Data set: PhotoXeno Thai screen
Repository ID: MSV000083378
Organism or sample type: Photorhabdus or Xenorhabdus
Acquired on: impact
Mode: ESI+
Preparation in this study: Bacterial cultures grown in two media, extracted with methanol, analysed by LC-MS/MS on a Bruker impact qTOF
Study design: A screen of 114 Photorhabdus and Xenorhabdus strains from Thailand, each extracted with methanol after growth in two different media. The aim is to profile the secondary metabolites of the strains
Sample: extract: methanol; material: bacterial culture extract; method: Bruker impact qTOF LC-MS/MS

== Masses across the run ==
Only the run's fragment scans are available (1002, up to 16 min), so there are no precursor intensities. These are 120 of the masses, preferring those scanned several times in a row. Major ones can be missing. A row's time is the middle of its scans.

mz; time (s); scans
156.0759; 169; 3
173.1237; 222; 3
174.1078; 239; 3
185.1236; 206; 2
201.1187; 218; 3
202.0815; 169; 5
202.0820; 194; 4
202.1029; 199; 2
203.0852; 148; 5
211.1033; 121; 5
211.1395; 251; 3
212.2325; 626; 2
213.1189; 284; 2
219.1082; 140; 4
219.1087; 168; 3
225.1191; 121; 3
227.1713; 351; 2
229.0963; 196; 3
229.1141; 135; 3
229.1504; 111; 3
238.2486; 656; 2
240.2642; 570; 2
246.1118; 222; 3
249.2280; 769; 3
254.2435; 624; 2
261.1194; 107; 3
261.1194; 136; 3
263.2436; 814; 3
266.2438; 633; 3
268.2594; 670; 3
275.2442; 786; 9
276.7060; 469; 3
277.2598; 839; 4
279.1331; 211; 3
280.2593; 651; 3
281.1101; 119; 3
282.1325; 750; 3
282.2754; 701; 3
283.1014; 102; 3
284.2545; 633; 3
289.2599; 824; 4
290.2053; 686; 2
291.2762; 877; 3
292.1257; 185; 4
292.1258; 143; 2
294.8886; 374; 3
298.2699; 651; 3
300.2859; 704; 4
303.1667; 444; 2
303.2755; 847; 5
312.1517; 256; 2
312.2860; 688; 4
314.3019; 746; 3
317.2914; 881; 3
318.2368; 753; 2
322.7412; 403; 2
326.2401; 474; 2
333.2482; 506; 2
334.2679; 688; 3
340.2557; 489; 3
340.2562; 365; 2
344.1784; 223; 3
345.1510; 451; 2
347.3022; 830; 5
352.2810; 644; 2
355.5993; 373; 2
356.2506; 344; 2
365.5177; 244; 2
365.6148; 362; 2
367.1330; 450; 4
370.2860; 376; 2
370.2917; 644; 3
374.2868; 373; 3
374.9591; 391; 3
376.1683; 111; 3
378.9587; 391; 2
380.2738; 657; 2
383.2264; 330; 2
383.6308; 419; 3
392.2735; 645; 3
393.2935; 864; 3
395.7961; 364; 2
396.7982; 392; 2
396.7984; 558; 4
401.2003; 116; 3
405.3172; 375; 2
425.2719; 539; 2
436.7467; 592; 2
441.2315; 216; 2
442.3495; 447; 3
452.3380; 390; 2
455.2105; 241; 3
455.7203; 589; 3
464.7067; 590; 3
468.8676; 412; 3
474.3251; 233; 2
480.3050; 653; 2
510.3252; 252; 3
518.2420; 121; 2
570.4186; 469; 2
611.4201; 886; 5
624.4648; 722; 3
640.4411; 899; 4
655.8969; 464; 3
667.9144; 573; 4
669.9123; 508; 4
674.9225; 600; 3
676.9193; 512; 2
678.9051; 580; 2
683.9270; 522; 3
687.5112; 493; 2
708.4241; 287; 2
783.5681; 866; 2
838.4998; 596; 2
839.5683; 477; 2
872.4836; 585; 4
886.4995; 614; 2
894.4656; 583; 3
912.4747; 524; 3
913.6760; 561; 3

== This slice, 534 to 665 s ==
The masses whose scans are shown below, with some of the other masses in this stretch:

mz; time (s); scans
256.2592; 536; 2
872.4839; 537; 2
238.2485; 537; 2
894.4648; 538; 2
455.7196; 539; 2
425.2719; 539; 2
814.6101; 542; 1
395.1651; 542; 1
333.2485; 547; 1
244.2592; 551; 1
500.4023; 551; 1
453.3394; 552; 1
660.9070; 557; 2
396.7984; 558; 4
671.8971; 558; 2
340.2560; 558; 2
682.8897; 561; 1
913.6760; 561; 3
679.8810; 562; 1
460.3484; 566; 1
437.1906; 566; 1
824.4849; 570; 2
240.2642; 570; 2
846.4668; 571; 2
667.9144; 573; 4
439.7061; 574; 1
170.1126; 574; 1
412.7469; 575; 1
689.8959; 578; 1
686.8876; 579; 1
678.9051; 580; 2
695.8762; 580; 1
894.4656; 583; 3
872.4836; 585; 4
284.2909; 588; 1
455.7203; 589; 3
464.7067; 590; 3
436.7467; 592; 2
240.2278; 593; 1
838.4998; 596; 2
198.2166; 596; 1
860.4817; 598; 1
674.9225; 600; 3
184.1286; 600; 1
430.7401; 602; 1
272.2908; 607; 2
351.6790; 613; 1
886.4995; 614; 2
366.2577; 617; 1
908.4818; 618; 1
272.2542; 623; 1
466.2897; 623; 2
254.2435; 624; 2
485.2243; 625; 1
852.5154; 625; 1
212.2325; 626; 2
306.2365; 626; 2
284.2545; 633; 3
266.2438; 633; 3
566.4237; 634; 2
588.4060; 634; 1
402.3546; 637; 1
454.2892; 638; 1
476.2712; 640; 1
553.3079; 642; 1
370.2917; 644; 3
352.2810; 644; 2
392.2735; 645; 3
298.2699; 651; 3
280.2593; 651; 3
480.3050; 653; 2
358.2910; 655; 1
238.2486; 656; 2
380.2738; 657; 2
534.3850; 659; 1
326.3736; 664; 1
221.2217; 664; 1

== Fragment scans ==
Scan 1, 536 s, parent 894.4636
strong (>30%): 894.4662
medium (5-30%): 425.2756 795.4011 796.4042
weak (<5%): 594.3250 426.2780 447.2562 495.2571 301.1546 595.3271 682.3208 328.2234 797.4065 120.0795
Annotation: C47H65N7NaO9+; most likely C47H65N7O9 as [M+Na]+. No structure assigned. This ion alone may not settle the call.

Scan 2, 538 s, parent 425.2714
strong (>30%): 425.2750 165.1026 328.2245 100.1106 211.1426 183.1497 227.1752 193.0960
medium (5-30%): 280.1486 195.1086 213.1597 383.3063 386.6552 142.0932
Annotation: Small ions: 100.1106 C6H14N+. No confident formula. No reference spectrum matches.

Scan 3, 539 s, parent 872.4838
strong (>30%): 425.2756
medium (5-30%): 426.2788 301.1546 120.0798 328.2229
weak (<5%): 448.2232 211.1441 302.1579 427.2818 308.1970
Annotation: Comes out with scan 1, and together they fit one molecule, C47H65N7O9, as [M+Na]+ there and [M+H]+ here. The ion is then C47H66N7O9+.
Assigned peaks: 211.1441 C11H19N2O2+

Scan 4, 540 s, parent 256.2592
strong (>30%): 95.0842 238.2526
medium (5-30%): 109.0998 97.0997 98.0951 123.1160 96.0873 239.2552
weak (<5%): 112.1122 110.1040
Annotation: Best ion formula, uncertain: C16H34NO+. This ion alone may not settle the call.
Assigned peaks: 95.0842 C7H11+; 97.0997 C7H13+; 98.0951 C6H12N+; 109.0998 C8H13+; 123.1160 C9H15+; 238.2526 C16H32N+ (H2O lost)

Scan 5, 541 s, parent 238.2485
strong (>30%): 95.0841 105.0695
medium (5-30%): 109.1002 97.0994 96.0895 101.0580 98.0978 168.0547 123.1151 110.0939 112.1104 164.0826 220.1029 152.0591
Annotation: Small ions: 112.1104 C7H14N+, 97.0994 C7H13+. No confident formula. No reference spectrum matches.

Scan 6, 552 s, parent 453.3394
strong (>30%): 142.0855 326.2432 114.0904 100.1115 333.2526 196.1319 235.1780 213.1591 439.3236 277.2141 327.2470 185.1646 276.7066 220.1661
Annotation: Small ions: 100.1115 C6H14N+. No confident formula. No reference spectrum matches.

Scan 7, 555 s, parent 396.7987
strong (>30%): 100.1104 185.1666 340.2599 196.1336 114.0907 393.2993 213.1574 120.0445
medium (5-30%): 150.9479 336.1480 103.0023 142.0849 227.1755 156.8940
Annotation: Small ions: 100.1104 C6H14N+. No confident formula. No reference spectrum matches.

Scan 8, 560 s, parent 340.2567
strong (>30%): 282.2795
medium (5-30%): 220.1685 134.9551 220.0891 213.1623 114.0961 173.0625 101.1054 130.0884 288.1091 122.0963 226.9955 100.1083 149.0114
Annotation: Small ions: 122.0963 C8H12N+, 101.1054 C5H13N2+. No confident formula. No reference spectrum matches.

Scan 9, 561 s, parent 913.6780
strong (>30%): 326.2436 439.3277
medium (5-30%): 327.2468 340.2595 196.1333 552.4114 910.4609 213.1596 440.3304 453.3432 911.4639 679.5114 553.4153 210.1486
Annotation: C50H89N8O7+; most likely C50H88N8O7 as [M+H]+. No structure assigned. A better scan would help confirm this.
Structure candidates for C50H88N8O7 [M+H]+, most likely first: 0.10 CC(C)C(NC(=O)C(C(C)C)N(C)C)C(=O)N(C)C(C(=O)N(C)C(C(=O)N(C)C(C(=O)N(C)C(C(=O)N(C)C(C(=O)NCCc1ccccc1)C(C)C)C(C)C)C(C)C)C(C)C)C(C)C (in silico); 0.05 CNC(CC(C)C)C(=O)N(C)C(C(=O)NC(C(=O)N(C)C(C(=O)N(C)C(C(=O)N(C)C(C(=O)N(C)C(C(=O)NCCc1ccccc1)C(C)C)C(C)C)C(C)C)C(C)C)C(C)C)C(C)C; 0.85 not listed
Assigned peaks: 196.1333 C11H18NO2+; 210.1486 C12H20NO2+; 213.1596 C11H21N2O2+

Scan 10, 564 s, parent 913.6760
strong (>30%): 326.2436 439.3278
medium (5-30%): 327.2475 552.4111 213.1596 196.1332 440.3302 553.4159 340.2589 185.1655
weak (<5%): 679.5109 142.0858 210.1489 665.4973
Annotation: C50H89N8O7+; most likely C50H88N8O7 as [M+H]+. No structure assigned. A better scan would help confirm this.
Structure candidates for C50H88N8O7 [M+H]+, most likely first: 0.10 CC(C)C(NC(=O)C(C(C)C)N(C)C)C(=O)N(C)C(C(=O)N(C)C(C(=O)N(C)C(C(=O)N(C)C(C(=O)N(C)C(C(=O)NCCc1ccccc1)C(C)C)C(C)C)C(C)C)C(C)C)C(C)C (in silico); 0.05 CNC(CC(C)C)C(=O)N(C)C(C(=O)NC(C(=O)N(C)C(C(=O)N(C)C(C(=O)N(C)C(C(=O)N(C)C(C(=O)NCCc1ccccc1)C(C)C)C(C)C)C(C)C)C(C)C)C(C)C)C(C)C; 0.85 not listed
Assigned peaks: 185.1655 C10H21N2O+; 196.1332 C11H18NO2+; 213.1596 C11H21N2O2+

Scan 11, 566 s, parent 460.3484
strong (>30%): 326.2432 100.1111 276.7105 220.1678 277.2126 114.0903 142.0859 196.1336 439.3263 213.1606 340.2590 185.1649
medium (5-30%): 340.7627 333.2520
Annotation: Small ions: 100.1111 C6H14N+. No confident formula. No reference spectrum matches.

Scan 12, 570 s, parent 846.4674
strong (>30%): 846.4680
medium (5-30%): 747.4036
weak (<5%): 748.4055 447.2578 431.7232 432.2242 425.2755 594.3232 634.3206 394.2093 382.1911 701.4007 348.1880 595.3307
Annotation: C45H64N7O9+; most likely C45H63N7O9 as [M+H]+. No structure assigned. A better scan would help confirm this.
Structure candidates for C45H63N7O9 [M+H]+, most likely first: 0.13 Xentrivalpeptide O, CCC1NC(=O)C(C(C)C)NC(=O)C2CCCN2C(=O)C(Cc2ccccc2)NC(=O)C(NC(=O)C(NC(=O)Cc2ccccc2)C(C)C)C(C)OC(=O)C(C(C)C)NC1=O; 0.87 not listed
Assigned peaks: 747.4036 C40H55N6O8+ (C5H9NO lost); 846.4680 precursor

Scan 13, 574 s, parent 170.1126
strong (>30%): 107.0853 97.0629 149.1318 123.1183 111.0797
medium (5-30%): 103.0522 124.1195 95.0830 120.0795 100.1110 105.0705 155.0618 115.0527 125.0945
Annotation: Small ions: 100.1110 C6H14N+. No confident formula. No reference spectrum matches.

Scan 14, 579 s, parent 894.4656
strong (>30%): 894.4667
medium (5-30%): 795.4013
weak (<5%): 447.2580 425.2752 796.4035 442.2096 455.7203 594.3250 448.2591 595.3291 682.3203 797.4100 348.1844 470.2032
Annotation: C47H65N7NaO9+; most likely C47H65N7O9 as [M+Na]+. No structure assigned.

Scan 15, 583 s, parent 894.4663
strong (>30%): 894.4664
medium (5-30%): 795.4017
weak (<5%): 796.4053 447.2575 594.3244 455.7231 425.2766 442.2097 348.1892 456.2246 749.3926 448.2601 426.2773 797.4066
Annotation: C47H65N7NaO9+; most likely C47H65N7O9 as [M+Na]+. No structure assigned.

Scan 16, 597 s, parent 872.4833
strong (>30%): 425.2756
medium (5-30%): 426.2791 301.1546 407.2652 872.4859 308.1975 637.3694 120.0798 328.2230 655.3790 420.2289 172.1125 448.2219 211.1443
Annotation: This mass peaks at the same time as that of scan 14, and the two masses fit one molecule, C47H65N7O9, as [M+Na]+ there and [M+H]+ here. So this ion is probably C47H66N7O9+.
Structure candidates for C47H65N7O9 [M+H]+, most likely first: 0.06 CCC(C)C1NC(=O)C2CCCN2C(=O)C2CCCN2C(=O)C(Cc2ccccc2)NC(=O)C(NC(=O)C(NC(=O)Cc2ccccc2)C(C)C)C(C)OC(=O)C(C(C)C)NC1=O (in silico); 0.05 CC(C)CC1NC(=O)C2CCCN2C(=O)C2CCCN2C(=O)C(Cc2ccccc2)NC(=O)C(NC(=O)C(NC(=O)Cc2ccccc2)C(C)C)C(C)OC(=O)C(C(C)C)NC1=O (in silico); 0.89 not listed
Assigned peaks: 172.1125 C12H14N+; 211.1443 C11H19N2O2+; 872.4859 precursor

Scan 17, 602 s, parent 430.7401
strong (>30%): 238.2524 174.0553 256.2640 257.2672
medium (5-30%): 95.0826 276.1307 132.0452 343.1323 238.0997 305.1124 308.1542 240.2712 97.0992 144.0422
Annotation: Small ions: 97.0992 C7H13+. No confident formula. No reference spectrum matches.

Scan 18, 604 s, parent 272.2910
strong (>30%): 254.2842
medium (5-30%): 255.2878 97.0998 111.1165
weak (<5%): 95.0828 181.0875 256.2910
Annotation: C17H38NO+; most likely C17H37NO as [M+H]+. No structure assigned. A better scan would help confirm this.
Assigned peaks: 97.0998 C7H13+; 111.1165 C8H15+; 254.2842 C17H36N+ (H2O lost)

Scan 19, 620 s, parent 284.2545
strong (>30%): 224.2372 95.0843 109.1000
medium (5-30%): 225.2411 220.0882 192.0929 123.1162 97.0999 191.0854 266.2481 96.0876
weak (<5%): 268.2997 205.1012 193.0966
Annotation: Best ion formula, uncertain: C17H34NO2+. A better scan would help confirm this.
Assigned peaks: 95.0843 C7H11+; 97.0999 C7H13+; 109.1000 C8H13+; 123.1162 C9H15+; 224.2372 C15H30N+ (C2H4O2 lost); 266.2481 C17H32NO+ (H2O lost)

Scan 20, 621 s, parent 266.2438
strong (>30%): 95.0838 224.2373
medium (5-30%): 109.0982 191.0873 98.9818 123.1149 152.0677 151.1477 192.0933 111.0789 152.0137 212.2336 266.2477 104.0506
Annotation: The ion is C17H32NO+. A better scan would help confirm this.
Assigned peaks: 95.0838 C7H11+; 111.0789 C7H11O+; 123.1149 C9H15+; 151.1477 C11H19+; 212.2336 C14H30N+ (C3H2O lost); 224.2373 C15H30N+ (C2H2O lost); 266.2477 precursor

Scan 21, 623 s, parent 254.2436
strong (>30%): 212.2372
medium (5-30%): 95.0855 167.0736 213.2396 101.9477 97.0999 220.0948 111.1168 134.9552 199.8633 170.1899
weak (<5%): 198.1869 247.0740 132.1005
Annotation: C16H32NO+; most likely C16H31NO as [M+H]+. No structure assigned. A better scan would help confirm this.
Assigned peaks: 95.0855 C7H11+; 97.0999 C7H13+; 111.1168 C8H15+; 170.1899 C11H24N+ (C5H8O lost); 212.2372 C14H30N+ (C2H2O lost)

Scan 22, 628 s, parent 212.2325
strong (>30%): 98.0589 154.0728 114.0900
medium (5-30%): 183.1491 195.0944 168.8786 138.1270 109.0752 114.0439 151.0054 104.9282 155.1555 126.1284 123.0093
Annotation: No confident formula. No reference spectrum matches.

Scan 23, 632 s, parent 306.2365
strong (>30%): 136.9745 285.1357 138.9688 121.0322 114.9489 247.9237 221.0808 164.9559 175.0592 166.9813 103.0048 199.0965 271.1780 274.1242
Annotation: Best ion formula, uncertain: C17H33NNaO2+. This ion alone may not settle the call. Much of the strong signal is not assigned to this ion.

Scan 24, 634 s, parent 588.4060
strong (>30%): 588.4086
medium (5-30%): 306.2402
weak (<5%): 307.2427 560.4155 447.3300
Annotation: Tentatively Viscumamide, CCC(C)C1NC(=O)C(CC(C)C)NC(=O)C(C(C)CC)NC(=O)C(CC(C)C)NC(=O)C(CC(C)C)NC1=O or a related isomer (C30H55N5O5, [M+Na]+). Class: Carboxylic acids and derivatives. This ion alone may not settle the call.
Assigned peaks: 560.4155 C29H55N5NaO4+ (CO lost); 588.4086 precursor

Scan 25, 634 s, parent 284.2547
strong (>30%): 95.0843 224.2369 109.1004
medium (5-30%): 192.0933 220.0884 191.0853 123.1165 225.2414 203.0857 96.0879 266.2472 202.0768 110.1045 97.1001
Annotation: Best ion formula, uncertain: C17H34NO2+.
Assigned peaks: 95.0843 C7H11+; 97.1001 C7H13+; 109.1004 C8H13+; 123.1165 C9H15+; 224.2369 C15H30N+ (C2H4O2 lost); 266.2472 C17H32NO+ (H2O lost)

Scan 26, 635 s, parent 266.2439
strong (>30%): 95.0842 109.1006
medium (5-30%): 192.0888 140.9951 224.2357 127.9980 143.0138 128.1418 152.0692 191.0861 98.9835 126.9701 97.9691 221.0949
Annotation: The ion is C17H32NO+. A better scan would help confirm this. Much of the strong signal is not assigned to this ion.

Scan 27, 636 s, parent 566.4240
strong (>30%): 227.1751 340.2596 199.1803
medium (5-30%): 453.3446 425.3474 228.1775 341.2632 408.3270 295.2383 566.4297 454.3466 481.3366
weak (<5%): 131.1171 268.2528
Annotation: Elutes with scan 24, and together they fit one molecule, C30H55N5O5, as [M+Na]+ there and [M+H]+ here. That would make the ion C30H56N5O5+.
Structure candidates for C30H55N5O5 [M+H]+, most likely first: 0.19 CC(C)CC1NC(=O)C(CC(C)C)NC(=O)C(CC(C)C)NC(=O)C(CC(C)C)NC(=O)C(CC(C)C)NC1=O; 0.13 Viscumamide, CCC(C)C1NC(=O)C(CC(C)C)NC(=O)C(C(C)CC)NC(=O)C(CC(C)C)NC(=O)C(CC(C)C)NC1=O; 0.07 Clavatustide C, CCC(C)C1NC(=O)C(CC(C)C)NC(=O)C(CC(C)C)NC(=O)C(CC(C)C)NC(=O)C(C(C)CC)NC1=O; 0.07 Cyclo-(L-Ile-Leu-Leu-Leu-Leu), CCC(C)C1NC(=O)C(CC(C)C)NC(=O)C(CC(C)C)NC(=O)C(CC(C)C)NC(=O)C(CC(C)C)NC1=O; 0.54 not listed
Assigned peaks: 131.1171 C6H15N2O+; 199.1803 C11H23N2O+; 227.1751 C12H23N2O2+; 340.2596 C18H34N3O3+; 481.3366 C25H45N4O5+ (C5H11N lost); 566.4297 precursor

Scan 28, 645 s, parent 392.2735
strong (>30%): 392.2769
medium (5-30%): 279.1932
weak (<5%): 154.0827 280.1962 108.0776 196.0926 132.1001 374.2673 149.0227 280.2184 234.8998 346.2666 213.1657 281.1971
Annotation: Best ion formula, uncertain: C21H39NNaO4+. This ion alone may not settle the call.
Assigned peaks: 108.0776 C5H11NNa+; 132.1001 C6H14NO2+; 154.0827 C6H13NNaO2+; 196.0926 C8H15NNaO3+; 346.2666 C20H37NNaO2+ (CH2O2 lost); 374.2673 C21H37NNaO3+ (H2O lost); 392.2769 precursor

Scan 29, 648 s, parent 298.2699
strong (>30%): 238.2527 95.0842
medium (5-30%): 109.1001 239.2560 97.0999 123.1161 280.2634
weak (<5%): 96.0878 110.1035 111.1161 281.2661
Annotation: C18H36NO2+; most likely C18H35NO2 as [M+H]+. No structure assigned.
Structure candidates for C18H35NO2 [M+H]+, most likely first: 0.12 CC(=O)NCCCCCCCC=CCCCCCCCO (in silico); 0.03 C=CCCCCCCCCCCCC(O)C(C)NC(C)=O (in silico); 0.85 not listed
Assigned peaks: 95.0842 C7H11+; 97.0999 C7H13+; 109.1001 C8H13+; 123.1161 C9H15+; 238.2527 C16H32N+ (C2H4O2 lost); 280.2634 C18H34NO+ (H2O lost)

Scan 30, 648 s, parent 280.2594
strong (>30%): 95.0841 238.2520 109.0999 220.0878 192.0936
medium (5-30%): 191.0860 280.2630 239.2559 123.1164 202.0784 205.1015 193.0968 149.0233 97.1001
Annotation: Small ions: 97.1001 C7H13+. Candidate ion formulas, none certain: C18H34NO+, score 0.30. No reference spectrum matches.

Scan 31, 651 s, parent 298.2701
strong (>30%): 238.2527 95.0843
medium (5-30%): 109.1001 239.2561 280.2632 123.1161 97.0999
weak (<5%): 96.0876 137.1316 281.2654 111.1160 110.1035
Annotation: C18H36NO2+; most likely C18H35NO2 as [M+H]+. No structure assigned.
Structure candidates for C18H35NO2 [M+H]+, most likely first: 0.12 CC(=O)NCCCCCCCC=CCCCCCCCO (in silico); 0.03 C=CCCCCCCCCCCCC(O)C(C)NC(C)=O (in silico); 0.85 not listed
Assigned peaks: 95.0843 C7H11+; 97.0999 C7H13+; 109.1001 C8H13+; 123.1161 C9H15+; 238.2527 C16H32N+ (C2H4O2 lost); 280.2632 C18H34NO+ (H2O lost)

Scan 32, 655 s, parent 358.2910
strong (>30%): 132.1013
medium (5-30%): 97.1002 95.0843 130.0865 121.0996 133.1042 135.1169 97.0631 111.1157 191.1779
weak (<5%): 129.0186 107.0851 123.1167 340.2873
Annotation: The ion is C20H40NO4+. Class: Carboxylic acids and derivatives.
Assigned peaks: 95.0843 C7H11+; 97.0631 C6H9O+; 97.1002 C7H13+; 107.0851 C8H11+; 111.1157 C8H15+; 121.0996 C9H13+; 129.0186 C5H5O4+; 130.0865 C6H12NO2+; 132.1013 C6H14NO2+; 135.1169 C10H15+; 191.1779 C14H23+

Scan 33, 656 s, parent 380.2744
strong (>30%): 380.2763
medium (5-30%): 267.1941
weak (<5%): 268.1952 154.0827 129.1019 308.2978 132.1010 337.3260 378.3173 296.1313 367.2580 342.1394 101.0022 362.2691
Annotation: The ion is C20H39NNaO4+. This ion alone may not settle the call.

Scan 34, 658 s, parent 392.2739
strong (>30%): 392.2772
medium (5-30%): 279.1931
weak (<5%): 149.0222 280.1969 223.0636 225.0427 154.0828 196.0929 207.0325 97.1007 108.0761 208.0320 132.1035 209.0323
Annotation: Best ion formula, uncertain: C21H39NNaO4+. This ion alone may not settle the call.
Assigned peaks: 97.1007 C7H13+; 108.0761 C5H11NNa+; 154.0828 C6H13NNaO2+; 196.0929 C8H15NNaO3+; 392.2772 precursor

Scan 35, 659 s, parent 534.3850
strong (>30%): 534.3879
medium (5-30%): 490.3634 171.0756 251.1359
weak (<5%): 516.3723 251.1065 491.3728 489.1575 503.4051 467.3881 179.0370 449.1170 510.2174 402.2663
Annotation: Mass differences fit H2O to 516.3723. Candidate ion formulas, none certain: C30H52N3O5+, score 0.24. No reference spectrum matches.

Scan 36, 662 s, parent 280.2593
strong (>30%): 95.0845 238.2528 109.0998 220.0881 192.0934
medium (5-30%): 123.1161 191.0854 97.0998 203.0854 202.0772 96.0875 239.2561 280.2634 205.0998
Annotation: Small ions: 97.0998 C7H13+. Candidate ion formulas, none certain: C18H34NO+, score 0.22. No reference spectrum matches.

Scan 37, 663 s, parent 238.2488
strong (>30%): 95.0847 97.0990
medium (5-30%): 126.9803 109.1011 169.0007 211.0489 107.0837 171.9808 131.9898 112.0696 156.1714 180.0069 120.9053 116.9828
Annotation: Small ions: 97.0990 C7H13+. Candidate ion formulas, none certain: C16H32N+, score 0.20. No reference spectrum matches.

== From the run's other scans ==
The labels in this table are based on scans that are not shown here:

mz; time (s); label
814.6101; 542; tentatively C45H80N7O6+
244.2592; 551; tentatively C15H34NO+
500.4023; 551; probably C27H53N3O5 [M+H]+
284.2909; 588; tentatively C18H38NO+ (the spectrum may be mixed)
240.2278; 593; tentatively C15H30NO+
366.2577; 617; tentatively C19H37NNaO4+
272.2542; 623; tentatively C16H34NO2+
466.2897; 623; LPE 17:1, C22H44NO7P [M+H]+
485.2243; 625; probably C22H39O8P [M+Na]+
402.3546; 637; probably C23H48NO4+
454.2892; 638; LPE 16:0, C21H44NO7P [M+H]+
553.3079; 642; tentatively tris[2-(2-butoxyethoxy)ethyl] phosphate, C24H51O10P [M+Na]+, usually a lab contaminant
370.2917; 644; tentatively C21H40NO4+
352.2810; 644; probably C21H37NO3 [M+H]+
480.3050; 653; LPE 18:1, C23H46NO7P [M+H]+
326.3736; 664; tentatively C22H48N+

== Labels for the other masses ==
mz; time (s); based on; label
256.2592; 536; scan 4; tentatively C16H34NO+
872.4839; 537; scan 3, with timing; probably [M+H]+ of the molecule that gives 894.4648 (C47H65N7O9)
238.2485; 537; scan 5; no label
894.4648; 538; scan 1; probably C47H65N7O9 [M+Na]+
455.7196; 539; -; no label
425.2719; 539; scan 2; no label
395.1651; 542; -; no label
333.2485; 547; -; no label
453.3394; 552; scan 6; no label
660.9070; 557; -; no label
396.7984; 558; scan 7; no label
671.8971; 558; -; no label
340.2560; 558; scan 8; no label
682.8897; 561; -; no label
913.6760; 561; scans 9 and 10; probably C50H88N8O7 [M+H]+
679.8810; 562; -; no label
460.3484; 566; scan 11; no label
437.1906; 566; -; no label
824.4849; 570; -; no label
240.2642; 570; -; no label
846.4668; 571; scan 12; probably C45H63N7O9 [M+H]+
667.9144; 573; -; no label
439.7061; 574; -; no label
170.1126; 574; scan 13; no label
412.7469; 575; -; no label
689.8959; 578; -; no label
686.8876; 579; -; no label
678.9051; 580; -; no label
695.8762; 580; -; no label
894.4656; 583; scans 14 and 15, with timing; probably [M+Na]+ of the molecule that gives 872.4836 (C47H65N7O9)
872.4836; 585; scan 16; probably C47H65N7O9 [M+H]+
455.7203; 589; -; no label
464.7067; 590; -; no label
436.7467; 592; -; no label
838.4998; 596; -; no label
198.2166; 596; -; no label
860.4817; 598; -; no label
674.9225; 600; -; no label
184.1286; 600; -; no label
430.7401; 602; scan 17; no label
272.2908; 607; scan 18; probably C17H37NO [M+H]+
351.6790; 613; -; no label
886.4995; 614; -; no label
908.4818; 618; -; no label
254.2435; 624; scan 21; probably C16H31NO [M+H]+
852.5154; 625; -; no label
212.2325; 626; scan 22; no label
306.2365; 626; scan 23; tentatively C17H33NNaO2+ (the spectrum may be mixed)
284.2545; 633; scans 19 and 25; tentatively C17H34NO2+
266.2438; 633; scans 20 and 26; probably C17H32NO+
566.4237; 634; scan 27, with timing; probably [M+H]+ of the molecule that gives 588.4060 (tentatively Viscumamide or an isomer)
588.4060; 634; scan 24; tentatively Viscumamide or an isomer, C30H55N5O5 [M+Na]+
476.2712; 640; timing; probably [M+Na]+ of the molecule that gives 454.2892 (LPE 16:0)
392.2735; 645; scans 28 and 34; tentatively C21H39NNaO4+
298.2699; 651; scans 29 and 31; probably C18H35NO2 [M+H]+
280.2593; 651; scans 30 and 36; no label
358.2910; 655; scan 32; C20H40NO4+
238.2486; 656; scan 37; no label
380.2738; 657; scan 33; probably C20H39NNaO4+
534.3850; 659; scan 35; no label
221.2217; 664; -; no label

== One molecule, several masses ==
- At 538 s, 2 masses probably come from one molecule, C47H65N7O9: 894.4648 [M+Na]+ and 872.4839 [M+H]+.
- At 585 s, 2 masses probably come from one molecule, C47H65N7O9: 872.4836 [M+H]+ and 894.4656 [M+Na]+.
- At 634 s, 2 masses probably come from one molecule, tentatively Viscumamide or an isomer (C30H55N5O5): 588.4060 [M+Na]+ and 566.4237 [M+H]+.
- At 638 s, 2 masses probably come from one molecule, LPE 16:0 (C21H44NO7P): 454.2892 [M+H]+ and 476.2712 [M+Na]+.